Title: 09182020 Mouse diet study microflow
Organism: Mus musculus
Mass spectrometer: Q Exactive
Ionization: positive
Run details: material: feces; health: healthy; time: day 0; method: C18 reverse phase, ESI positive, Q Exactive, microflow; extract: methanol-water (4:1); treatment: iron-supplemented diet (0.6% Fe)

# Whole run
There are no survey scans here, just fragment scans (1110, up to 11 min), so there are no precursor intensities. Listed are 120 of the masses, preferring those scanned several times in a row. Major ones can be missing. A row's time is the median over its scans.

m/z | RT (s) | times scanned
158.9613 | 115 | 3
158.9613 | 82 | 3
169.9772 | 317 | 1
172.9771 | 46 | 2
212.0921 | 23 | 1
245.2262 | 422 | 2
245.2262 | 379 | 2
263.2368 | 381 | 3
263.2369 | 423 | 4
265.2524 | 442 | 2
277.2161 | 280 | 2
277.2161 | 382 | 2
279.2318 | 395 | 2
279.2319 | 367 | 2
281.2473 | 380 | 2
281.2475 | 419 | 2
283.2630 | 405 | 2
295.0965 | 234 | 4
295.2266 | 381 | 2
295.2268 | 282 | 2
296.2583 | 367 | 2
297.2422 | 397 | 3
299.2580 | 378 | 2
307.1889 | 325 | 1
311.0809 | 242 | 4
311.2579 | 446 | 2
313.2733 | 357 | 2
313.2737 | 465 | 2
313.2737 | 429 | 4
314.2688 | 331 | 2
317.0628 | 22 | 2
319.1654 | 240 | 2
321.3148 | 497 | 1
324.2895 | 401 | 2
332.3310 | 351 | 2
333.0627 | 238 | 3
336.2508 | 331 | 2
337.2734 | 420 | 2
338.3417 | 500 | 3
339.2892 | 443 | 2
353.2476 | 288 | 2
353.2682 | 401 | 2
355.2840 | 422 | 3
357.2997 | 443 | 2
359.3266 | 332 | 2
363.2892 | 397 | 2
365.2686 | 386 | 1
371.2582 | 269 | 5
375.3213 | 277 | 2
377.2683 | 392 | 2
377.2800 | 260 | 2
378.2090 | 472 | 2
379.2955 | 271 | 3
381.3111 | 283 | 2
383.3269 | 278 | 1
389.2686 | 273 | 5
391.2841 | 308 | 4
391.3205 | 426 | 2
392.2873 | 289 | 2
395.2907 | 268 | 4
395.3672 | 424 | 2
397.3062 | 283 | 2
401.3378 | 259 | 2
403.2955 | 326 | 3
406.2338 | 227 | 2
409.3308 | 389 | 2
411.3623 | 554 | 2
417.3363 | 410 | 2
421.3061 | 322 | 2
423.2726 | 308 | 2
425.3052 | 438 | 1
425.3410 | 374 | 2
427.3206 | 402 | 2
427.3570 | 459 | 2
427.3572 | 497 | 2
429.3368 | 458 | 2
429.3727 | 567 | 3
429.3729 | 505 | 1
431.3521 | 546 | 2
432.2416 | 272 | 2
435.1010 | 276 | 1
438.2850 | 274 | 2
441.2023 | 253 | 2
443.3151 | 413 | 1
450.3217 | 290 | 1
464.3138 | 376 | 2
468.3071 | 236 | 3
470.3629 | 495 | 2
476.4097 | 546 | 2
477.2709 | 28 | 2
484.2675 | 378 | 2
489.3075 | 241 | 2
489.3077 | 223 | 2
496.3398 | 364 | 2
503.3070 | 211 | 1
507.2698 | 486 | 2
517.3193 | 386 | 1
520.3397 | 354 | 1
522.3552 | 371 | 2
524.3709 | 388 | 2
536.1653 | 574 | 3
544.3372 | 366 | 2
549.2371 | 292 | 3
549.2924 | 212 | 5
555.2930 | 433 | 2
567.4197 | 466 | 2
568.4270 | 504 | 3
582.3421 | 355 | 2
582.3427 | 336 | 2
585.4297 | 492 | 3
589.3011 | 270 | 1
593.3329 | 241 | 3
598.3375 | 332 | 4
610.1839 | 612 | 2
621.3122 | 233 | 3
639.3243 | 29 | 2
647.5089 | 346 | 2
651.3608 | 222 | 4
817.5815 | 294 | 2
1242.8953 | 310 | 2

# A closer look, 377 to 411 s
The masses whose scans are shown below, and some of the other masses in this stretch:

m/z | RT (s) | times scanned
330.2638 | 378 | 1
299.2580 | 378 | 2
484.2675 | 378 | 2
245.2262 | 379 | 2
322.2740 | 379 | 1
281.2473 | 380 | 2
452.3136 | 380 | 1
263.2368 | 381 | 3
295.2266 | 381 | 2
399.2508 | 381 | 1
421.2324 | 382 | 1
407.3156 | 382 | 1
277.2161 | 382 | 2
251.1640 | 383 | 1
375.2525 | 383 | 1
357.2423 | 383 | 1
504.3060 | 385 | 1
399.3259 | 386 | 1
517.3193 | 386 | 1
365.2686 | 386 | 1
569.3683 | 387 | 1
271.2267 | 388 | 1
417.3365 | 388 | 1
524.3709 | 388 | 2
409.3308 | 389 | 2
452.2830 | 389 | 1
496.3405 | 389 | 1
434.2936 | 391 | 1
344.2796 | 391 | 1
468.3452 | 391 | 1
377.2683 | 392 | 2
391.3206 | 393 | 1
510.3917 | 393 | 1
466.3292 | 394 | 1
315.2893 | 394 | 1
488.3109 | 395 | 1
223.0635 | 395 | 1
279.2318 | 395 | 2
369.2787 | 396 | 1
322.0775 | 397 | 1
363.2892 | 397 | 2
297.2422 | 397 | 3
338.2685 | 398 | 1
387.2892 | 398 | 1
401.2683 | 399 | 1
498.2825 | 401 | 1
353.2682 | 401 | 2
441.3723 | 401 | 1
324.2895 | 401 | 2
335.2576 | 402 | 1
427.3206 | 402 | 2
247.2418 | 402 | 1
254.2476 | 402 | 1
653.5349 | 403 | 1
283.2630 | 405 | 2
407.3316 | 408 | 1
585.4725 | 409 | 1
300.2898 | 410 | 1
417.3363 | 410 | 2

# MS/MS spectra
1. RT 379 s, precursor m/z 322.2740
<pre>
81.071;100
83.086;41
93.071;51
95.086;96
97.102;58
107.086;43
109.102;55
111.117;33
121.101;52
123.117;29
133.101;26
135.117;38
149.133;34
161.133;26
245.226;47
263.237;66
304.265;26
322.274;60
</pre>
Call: Tentatively the lipid NAE 18:3 (C20H35NO2, [M+H]+). Estimated probability 0.57.
Peak assignments:
81.071 C6H9+
83.086 C6H11+
93.071 C7H9+
95.086 C7H11+
97.102 C7H13+
107.086 C8H11+
109.102 C8H13+
111.117 C8H15+
123.117 C9H15+
133.101 C10H13+
135.117 C10H15+
149.133 C11H17+
161.133 C12H17+
245.226 C18H29+
263.237 C18H31O+
304.265 C20H34NO+
322.274 C20H36NO2+ precursor

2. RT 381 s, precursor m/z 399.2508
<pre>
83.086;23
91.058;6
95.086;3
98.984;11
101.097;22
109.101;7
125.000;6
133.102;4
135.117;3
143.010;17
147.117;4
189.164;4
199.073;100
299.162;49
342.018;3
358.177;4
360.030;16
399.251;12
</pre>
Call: Formula C18H39O7P, ion [M+H]+. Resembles Tri(butoxyethyl)phosphate (CCCCOCCOP(=O)(OCCOCCCC)OCCOCCCC) but not peak for peak; possibly an isomer. Belongs to Organic acids and derivatives / Organic phosphoric acids and derivatives.
Peak assignments:
83.086 C6H11+
98.984 H4O4P+
101.097 C6H13O+
125.000 C2H6O4P+
143.010 C2H8O5P+
199.073 C6H16O5P+
299.162 C12H28O6P+
399.251 C18H40O7P+ precursor

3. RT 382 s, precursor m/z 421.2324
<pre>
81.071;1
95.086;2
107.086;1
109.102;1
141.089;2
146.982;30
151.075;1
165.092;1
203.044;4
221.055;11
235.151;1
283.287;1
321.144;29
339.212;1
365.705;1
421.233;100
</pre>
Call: Elutes with scan 2, and the two masses fit one molecule, C18H39O7P, as [M+H]+ there and [M+Na]+ here. The ion is then C18H39NaO7P+.
Structure candidates for C18H39O7P [M+Na]+, most likely first:
Tri(butoxyethyl)phosphate, CCCCOCCOP(=O)(OCCOCCCC)OCCOCCCC 17%
something else 83%
Peak assignments:
95.086 C7H11+
107.086 C8H11+
109.102 C8H13+
141.089 C6H14NaO2+
146.982 C2H5NaO4P+
151.075 C9H11O2+
165.092 C10H13O2+
203.044 C6H13NaO4P+
221.055 C6H15NaO5P+
321.144 C12H27NaO6P+
421.233 C18H39NaO7P+ precursor

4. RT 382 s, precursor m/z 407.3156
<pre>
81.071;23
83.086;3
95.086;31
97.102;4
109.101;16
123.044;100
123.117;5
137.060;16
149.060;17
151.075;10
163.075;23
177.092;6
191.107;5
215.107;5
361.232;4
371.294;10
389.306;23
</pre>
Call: Ion formula C25H43O4+; adduct and structure open. Estimated probability 1.00. Class: Fatty Acyls.
Peak assignments:
81.071 C6H9+
95.086 C7H11+
97.102 C7H13+
109.101 C8H13+
123.044 C7H7O2+
123.117 C9H15+
137.060 C8H9O2+
149.060 C9H9O2+
151.075 C9H11O2+
163.075 C10H11O2+
177.092 C11H13O2+
191.107 C12H15O2+
215.107 C14H15O2+
389.306 C25H41O3+

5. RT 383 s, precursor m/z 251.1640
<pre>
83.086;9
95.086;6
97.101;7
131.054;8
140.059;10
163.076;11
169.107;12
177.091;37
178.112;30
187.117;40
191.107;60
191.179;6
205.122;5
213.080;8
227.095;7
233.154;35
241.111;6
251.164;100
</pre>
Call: Likely formula C15H22O3 ([M+H]+, ion C15H23O3+). Estimated probability 0.72.
Peak assignments:
83.086 C6H11+
95.086 C7H11+
97.101 C7H13+
163.076 C10H11O2+
177.091 C11H13O2+
191.107 C12H15O2+
205.122 C13H17O2+
233.154 C15H21O2+
251.164 C15H23O3+ precursor

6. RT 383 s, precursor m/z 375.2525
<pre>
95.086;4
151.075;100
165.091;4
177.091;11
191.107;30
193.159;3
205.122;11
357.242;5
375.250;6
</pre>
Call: Ion formula C23H35O4+; adduct and structure open. Estimated probability 1.00.
Peak assignments:
95.086 C7H11+
151.075 C9H11O2+
177.091 C11H13O2+
191.107 C12H15O2+
205.122 C13H17O2+
375.250 C23H35O4+ precursor

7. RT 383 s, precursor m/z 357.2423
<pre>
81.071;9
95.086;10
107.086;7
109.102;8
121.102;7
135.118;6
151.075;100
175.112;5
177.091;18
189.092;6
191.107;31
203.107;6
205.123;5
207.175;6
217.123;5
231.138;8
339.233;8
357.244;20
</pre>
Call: Ion formula C23H33O3+; adduct and structure open. Estimated probability 0.99.
Peak assignments:
81.071 C6H9+
95.086 C7H11+
107.086 C8H11+
109.102 C8H13+
135.118 C10H15+
151.075 C9H11O2+
175.112 C12H15O+
177.091 C11H13O2+
189.092 C12H13O2+
191.107 C12H15O2+
203.107 C13H15O2+
205.123 C13H17O2+
207.175 C14H23O+
217.123 C14H17O2+
231.138 C15H19O2+
339.233 C23H31O2+
357.244 C23H33O3+ precursor

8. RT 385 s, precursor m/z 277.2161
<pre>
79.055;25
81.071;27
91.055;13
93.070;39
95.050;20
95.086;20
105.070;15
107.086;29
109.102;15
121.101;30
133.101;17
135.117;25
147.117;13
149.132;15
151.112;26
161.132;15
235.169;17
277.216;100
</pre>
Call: Ion formula C18H29O2+; adduct and structure open. Estimated probability 1.00.
Peak assignments:
79.055 C6H7+
81.071 C6H9+
91.055 C7H7+
93.070 C7H9+
95.050 C6H7O+
95.086 C7H11+
105.070 C8H9+
107.086 C8H11+
109.102 C8H13+
133.101 C10H13+
135.117 C10H15+
147.117 C11H15+
149.132 C11H17+
151.112 C10H15O+
161.132 C12H17+
235.169 C15H23O2+
277.216 C18H29O2+ precursor

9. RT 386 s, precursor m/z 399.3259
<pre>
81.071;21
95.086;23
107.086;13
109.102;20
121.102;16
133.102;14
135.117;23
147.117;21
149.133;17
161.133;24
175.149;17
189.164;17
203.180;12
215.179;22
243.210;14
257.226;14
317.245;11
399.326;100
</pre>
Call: Likely formula C27H46O4 ([M+H-2H2O]+, ion C27H43O2+). Estimated probability 0.75. Class: Steroids and steroid derivatives.
Structure candidates, most likely first:
3beta,7beta-Dihydroxy-5beta-cholestan-26-oic acid, CC(CCCC(C)C1CCC2C3C(O)CC4CC(O)CCC4(C)C3CCC12C)C(=O)O as [M+H-2H2O]+ 21%
3-hydroxy-5-cholestenoic acid, CC(CCCC(C)C1CCC2C3CC=C4CC(O)CCC4(C)C3CCC12C)C(=O)O as [M+H-H2O]+ 20%
something else 59%
Peak assignments:
81.071 C6H9+
95.086 C7H11+
107.086 C8H11+
109.102 C8H13+
133.102 C10H13+
135.117 C10H15+
147.117 C11H15+
149.133 C11H17+
161.133 C12H17+
175.149 C13H19+
189.164 C14H21+
203.180 C15H23+
215.179 C16H23+
257.226 C19H29+
399.326 C27H43O2+ precursor

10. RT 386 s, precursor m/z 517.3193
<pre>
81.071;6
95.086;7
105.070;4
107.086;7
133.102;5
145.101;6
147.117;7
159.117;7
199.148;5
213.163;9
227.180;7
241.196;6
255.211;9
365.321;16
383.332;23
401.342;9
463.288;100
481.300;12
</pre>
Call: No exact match. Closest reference: 5beta-Cholestane-3alpha,7alpha,12alpha,26-tetrol, CC(CO)CCCC(C)C1CCC2C3C(O)CC4CC(O)CCC4(C)C3CC(O)C12C ([M+H]+ 437.3625), shifted by +79.9568 (+O3S). Ion C27H49O7S+, neutral C27H48O7S. The link is tentative.
Peak assignments:
95.086 C7H11+
105.070 C8H9+
107.086 C8H11+
133.102 C10H13+
145.101 C11H13+
147.117 C11H15+
159.117 C12H15+
199.148 C15H19+
227.180 C17H23+
241.196 C18H25+
255.211 C19H27+
463.288 C27H43O4S+
481.300 C27H45O5S+

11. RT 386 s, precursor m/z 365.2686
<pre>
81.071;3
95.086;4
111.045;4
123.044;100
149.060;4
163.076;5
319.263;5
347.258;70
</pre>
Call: Likely formula C22H36O4 ([M+H]+, ion C22H37O4+). Estimated probability 0.98.
Peak assignments:
95.086 C7H11+
123.044 C7H7O2+
149.060 C9H9O2+
163.076 C10H11O2+
319.263 C21H35O2+
347.258 C22H35O3+

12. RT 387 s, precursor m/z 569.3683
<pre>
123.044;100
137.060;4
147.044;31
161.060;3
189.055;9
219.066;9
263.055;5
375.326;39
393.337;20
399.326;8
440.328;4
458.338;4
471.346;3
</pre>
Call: Likely formula C31H52O9 ([M+H]+, ion C31H53O9+). Estimated probability 0.97.
Peak assignments:
123.044 C7H7O2+
137.060 C8H9O2+
147.044 C9H7O2+
189.055 C11H9O3+
219.066 C12H11O4+
263.055 C13H11O6+
375.326 C25H43O2+
393.337 C25H45O3+
399.326 C27H43O2+

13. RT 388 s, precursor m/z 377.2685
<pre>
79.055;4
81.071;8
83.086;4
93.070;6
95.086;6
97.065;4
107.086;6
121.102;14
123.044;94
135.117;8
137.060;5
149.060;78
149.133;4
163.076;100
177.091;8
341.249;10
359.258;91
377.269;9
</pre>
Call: Ion formula C23H37O4+; adduct and structure open. Estimated probability 0.99.
Peak assignments:
79.055 C6H7+
81.071 C6H9+
93.070 C7H9+
95.086 C7H11+
107.086 C8H11+
123.044 C7H7O2+
135.117 C10H15+
137.060 C8H9O2+
149.060 C9H9O2+
149.133 C11H17+
163.076 C10H11O2+
177.091 C11H13O2+
341.249 C23H33O2+
359.258 C23H35O3+
377.269 C23H37O4+ precursor

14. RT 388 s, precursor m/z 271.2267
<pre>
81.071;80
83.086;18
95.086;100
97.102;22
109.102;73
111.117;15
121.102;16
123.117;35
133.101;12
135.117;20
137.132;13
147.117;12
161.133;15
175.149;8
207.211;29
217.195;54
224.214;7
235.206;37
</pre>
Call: Level 3: related to the [M+H]+ ion of 12-Hydroxy lauric acid, O=C(O)CCCCCCCCCCCO, with +C4H6 (+54.0470 Da). Likely C16H30O3, observed as [M+H]+. The scaffold is a hypothesis.
Peak assignments:
81.071 C6H9+
83.086 C6H11+
95.086 C7H11+
97.102 C7H13+
109.102 C8H13+
111.117 C8H15+
123.117 C9H15+
133.101 C10H13+
135.117 C10H15+
137.132 C10H17+
147.117 C11H15+
175.149 C13H19+
217.195 C16H25+
235.206 C16H27O+

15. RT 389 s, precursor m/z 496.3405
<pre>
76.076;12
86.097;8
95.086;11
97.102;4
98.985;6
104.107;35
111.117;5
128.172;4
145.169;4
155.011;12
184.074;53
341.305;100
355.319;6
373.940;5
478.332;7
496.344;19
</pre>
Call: Ion formula C24H51NO7P+; adduct and structure open. Estimated probability 1.00. Class: Glycerophospholipids.
Peak assignments:
76.076 C3H10NO+
86.097 C5H12N+
95.086 C7H11+
97.102 C7H13+
98.985 H4O4P+
104.107 C5H14NO+
111.117 C8H15+
155.011 C3H8O5P+
184.074 C5H15NO4P+
341.305 C21H41O3+
478.332 C24H49NO6P+
496.344 C24H51NO7P+ precursor

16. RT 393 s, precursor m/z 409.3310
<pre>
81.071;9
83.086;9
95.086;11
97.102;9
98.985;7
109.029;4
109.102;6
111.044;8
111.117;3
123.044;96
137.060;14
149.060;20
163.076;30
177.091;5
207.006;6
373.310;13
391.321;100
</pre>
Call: Likely formula C25H44O4 ([M+H]+, ion C25H45O4+). Estimated probability 0.98. Class: Fatty Acyls.
Peak assignments:
81.071 C6H9+
83.086 C6H11+
95.086 C7H11+
97.102 C7H13+
109.102 C8H13+
111.044 C6H7O2+
123.044 C7H7O2+
137.060 C8H9O2+
149.060 C9H9O2+
163.076 C10H11O2+
177.091 C11H13O2+
373.310 C25H41O2+
391.321 C25H43O3+

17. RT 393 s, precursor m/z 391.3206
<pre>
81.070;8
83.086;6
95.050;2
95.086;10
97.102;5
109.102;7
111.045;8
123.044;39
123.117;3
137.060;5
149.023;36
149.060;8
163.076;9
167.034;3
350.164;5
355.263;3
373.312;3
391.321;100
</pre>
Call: Appears at about the same time as scan 16, and the two masses fit one molecule, C25H44O4, as [M+H]+ there and [M+H-H2O]+ here. The ion is then C25H43O3+.
Peak assignments:
81.070 C6H9+
83.086 C6H11+
95.050 C6H7O+
95.086 C7H11+
97.102 C7H13+
109.102 C8H13+
111.045 C6H7O2+
123.044 C7H7O2+
123.117 C9H15+
137.060 C8H9O2+
149.060 C9H9O2+
163.076 C10H11O2+
373.312 C25H41O2+
391.321 C25H43O3+ precursor

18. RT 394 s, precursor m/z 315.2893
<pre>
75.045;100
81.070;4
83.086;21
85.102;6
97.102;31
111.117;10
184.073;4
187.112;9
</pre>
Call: Likely the lipid MG O-16:1 (C19H38O3, [M+H]+). Estimated probability 0.72.
Peak assignments:
75.045 C3H7O2+
83.086 C6H11+
85.102 C6H13+
97.102 C7H13+
111.117 C8H15+

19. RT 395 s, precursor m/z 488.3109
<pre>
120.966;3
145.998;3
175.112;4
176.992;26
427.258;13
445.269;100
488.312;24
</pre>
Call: Likely the lipid LPE O-18:1 (C23H48NO6P, [M+Na]+). Estimated probability 0.72.
Peak assignments:
176.992 C3H7NaO5P+
445.269 C21H43NaO6P+
488.312 C23H48NNaO6P+ precursor

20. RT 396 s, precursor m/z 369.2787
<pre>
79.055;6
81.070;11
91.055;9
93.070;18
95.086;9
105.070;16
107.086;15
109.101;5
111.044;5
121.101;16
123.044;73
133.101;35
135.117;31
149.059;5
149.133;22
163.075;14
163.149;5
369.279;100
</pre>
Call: Ion formula C25H37O2+; adduct and structure open. Estimated probability 0.97.
Peak assignments:
79.055 C6H7+
81.070 C6H9+
91.055 C7H7+
93.070 C7H9+
95.086 C7H11+
105.070 C8H9+
107.086 C8H11+
109.101 C8H13+
111.044 C6H7O2+
123.044 C7H7O2+
133.101 C10H13+
135.117 C10H15+
149.059 C9H9O2+
149.133 C11H17+
163.075 C10H11O2+
163.149 C12H19+
369.279 C25H37O2+ precursor

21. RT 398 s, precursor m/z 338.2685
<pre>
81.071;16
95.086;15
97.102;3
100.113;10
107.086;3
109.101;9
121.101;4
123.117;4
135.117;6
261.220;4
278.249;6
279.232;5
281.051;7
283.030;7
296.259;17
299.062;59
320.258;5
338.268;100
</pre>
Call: Precursor loses C2H2O to 296.259, C2H4O2 to 278.249. Small ions: 123.117 C9H15+, 109.101 C8H13+, 107.086 C8H11+, 100.113 C6H14N+, 97.102 C7H13+, 95.086 C7H11+, 81.071 C6H9+.

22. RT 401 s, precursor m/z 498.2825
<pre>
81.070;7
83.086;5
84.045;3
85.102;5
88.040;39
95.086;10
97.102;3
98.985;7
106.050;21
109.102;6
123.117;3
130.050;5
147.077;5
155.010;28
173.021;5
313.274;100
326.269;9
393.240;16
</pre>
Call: Tentatively the lipid LPS 16:0 (C22H44NO9P, [M+H]+). Estimated probability 0.55.
Peak assignments:
81.070 C6H9+
83.086 C6H11+
85.102 C6H13+
88.040 C3H6NO2+
95.086 C7H11+
98.985 H4O4P+
106.050 C3H8NO3+
109.102 C8H13+
130.050 C5H8NO3+
155.010 C3H8O5P+
173.021 C3H10O6P+
313.274 C19H37O3+
326.269 C19H36NO3+

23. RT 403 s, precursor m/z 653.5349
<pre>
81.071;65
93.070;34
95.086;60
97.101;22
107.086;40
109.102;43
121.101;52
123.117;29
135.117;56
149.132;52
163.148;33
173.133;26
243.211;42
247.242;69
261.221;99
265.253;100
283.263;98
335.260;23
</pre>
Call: Best ion formula, uncertain: C39H73O7+.
Peak assignments:
81.071 C6H9+
93.070 C7H9+
95.086 C7H11+
97.101 C7H13+
107.086 C8H11+
109.102 C8H13+
123.117 C9H15+
135.117 C10H15+
149.132 C11H17+
163.148 C12H19+
173.133 C13H17+
243.211 C18H27+
247.242 C18H31+
261.221 C18H29O+
265.253 C18H33O+
283.263 C18H35O2+
335.260 C21H35O3+

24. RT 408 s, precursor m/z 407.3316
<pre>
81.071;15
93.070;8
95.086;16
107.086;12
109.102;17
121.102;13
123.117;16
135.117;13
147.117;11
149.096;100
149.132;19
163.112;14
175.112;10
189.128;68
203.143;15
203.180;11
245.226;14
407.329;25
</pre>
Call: Tentative formulas, best first: C29H43O+ 0.74. Assuming C29H43O+: fragment formulas: 245.226 C18H29+, 203.180 C15H23+, 203.143 C14H19O+, 189.128 C13H17O+, 175.112 C12H15O+, 163.112 C11H15O+, 149.132 C11H17+, 149.096 C10H13O+, 147.117 C11H15+, 135.117 C10H15+, 123.117 C9H15+, 109.102 C8H13+, 107.086 C8H11+, 95.086 C7H11+, 93.070 C7H9+, 81.071 C6H9+.

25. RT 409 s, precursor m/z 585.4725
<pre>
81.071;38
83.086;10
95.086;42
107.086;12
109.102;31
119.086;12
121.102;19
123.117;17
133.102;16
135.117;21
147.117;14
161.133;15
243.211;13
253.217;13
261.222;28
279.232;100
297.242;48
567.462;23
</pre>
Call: Best ion formula, uncertain: C34H65O7+.
Peak assignments:
81.071 C6H9+
83.086 C6H11+
95.086 C7H11+
107.086 C8H11+
109.102 C8H13+
119.086 C9H11+
123.117 C9H15+
133.102 C10H13+
135.117 C10H15+
147.117 C11H15+
161.133 C12H17+
243.211 C18H27+
253.217 C16H29O2+
261.222 C18H29O+
279.232 C18H31O2+
567.462 C34H63O6+

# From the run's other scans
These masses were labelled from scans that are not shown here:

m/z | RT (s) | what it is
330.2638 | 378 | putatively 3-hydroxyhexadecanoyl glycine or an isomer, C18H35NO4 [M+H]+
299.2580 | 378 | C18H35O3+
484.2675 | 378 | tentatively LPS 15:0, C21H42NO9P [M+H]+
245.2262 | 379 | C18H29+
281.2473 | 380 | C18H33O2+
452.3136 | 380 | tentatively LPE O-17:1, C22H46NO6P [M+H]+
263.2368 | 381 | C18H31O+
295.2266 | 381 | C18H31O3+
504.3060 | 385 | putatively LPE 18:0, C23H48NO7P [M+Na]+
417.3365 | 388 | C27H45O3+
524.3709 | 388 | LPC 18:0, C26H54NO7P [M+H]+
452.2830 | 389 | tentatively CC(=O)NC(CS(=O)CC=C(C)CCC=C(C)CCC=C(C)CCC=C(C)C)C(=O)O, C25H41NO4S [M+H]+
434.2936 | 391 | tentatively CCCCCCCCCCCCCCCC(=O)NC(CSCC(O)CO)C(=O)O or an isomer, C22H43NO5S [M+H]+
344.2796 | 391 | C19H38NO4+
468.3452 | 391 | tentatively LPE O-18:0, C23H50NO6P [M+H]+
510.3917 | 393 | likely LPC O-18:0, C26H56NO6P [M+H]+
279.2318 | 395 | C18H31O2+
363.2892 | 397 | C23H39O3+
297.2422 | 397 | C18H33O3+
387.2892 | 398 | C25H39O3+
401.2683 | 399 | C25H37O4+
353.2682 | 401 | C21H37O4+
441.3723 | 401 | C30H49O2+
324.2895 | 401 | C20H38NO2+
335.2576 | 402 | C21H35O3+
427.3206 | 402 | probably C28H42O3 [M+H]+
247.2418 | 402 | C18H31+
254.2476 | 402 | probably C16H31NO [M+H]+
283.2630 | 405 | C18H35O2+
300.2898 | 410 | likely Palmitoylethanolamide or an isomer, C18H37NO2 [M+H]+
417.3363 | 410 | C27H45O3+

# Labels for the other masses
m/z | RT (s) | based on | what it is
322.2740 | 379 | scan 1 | tentatively NAE 18:3, C20H35NO2 [M+H]+
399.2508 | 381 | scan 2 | tentatively Tri(butoxyethyl)phosphate or an isomer, C18H39O7P [M+H]+, usually a lab contaminant
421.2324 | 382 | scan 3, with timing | probably [M+Na]+ of the molecule that gives 399.2508 (tentatively Tri(butoxyethyl)phosphate or an isomer), usually a lab contaminant
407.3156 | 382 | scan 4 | C25H43O4+
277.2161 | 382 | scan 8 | C18H29O2+
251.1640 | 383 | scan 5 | probably C15H22O3 [M+H]+
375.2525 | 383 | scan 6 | C23H35O4+
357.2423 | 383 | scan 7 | C23H33O3+
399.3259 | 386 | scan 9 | probably C27H46O4 [M+H-2H2O]+
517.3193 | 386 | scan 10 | probably C27H48O7S [M+H]+
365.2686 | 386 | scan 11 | probably C22H36O4 [M+H]+
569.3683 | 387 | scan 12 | probably C31H52O9 [M+H]+
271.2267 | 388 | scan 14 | probably C16H30O3 [M+H]+
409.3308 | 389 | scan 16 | probably C25H44O4 [M+H]+
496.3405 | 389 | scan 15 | C24H51NO7P+
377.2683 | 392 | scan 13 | C23H37O4+
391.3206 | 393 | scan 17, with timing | probably [M+H-H2O]+ of the molecule that gives 409.3308 (C25H44O4)
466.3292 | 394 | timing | probably [M+H]+ of the molecule that gives 488.3109 (likely LPE O-18:1)
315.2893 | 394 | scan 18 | likely MG O-16:1, C19H38O3 [M+H]+
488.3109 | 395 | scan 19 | likely LPE O-18:1, C23H48NO6P [M+Na]+
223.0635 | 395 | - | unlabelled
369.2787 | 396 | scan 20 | C25H37O2+
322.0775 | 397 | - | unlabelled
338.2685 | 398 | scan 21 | unlabelled
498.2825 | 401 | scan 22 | tentatively LPS 16:0, C22H44NO9P [M+H]+
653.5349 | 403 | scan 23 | tentatively C39H73O7+
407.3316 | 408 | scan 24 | unlabelled
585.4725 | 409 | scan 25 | tentatively C34H65O7+

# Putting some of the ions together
- At 381 s, 2 masses probably come from one molecule, tentatively Tri(butoxyethyl)phosphate or an isomer (C18H39O7P), usually a lab contaminant: 399.2508 [M+H]+ and 421.2324 [M+Na]+.
- At 389 s, 2 masses probably come from one molecule, C25H44O4: 409.3308 [M+H]+ and 391.3206 [M+H-H2O]+.
- At 395 s, 2 masses probably come from one molecule, likely LPE O-18:1 (C23H48NO6P): 488.3109 [M+Na]+ and 466.3292 [M+H]+.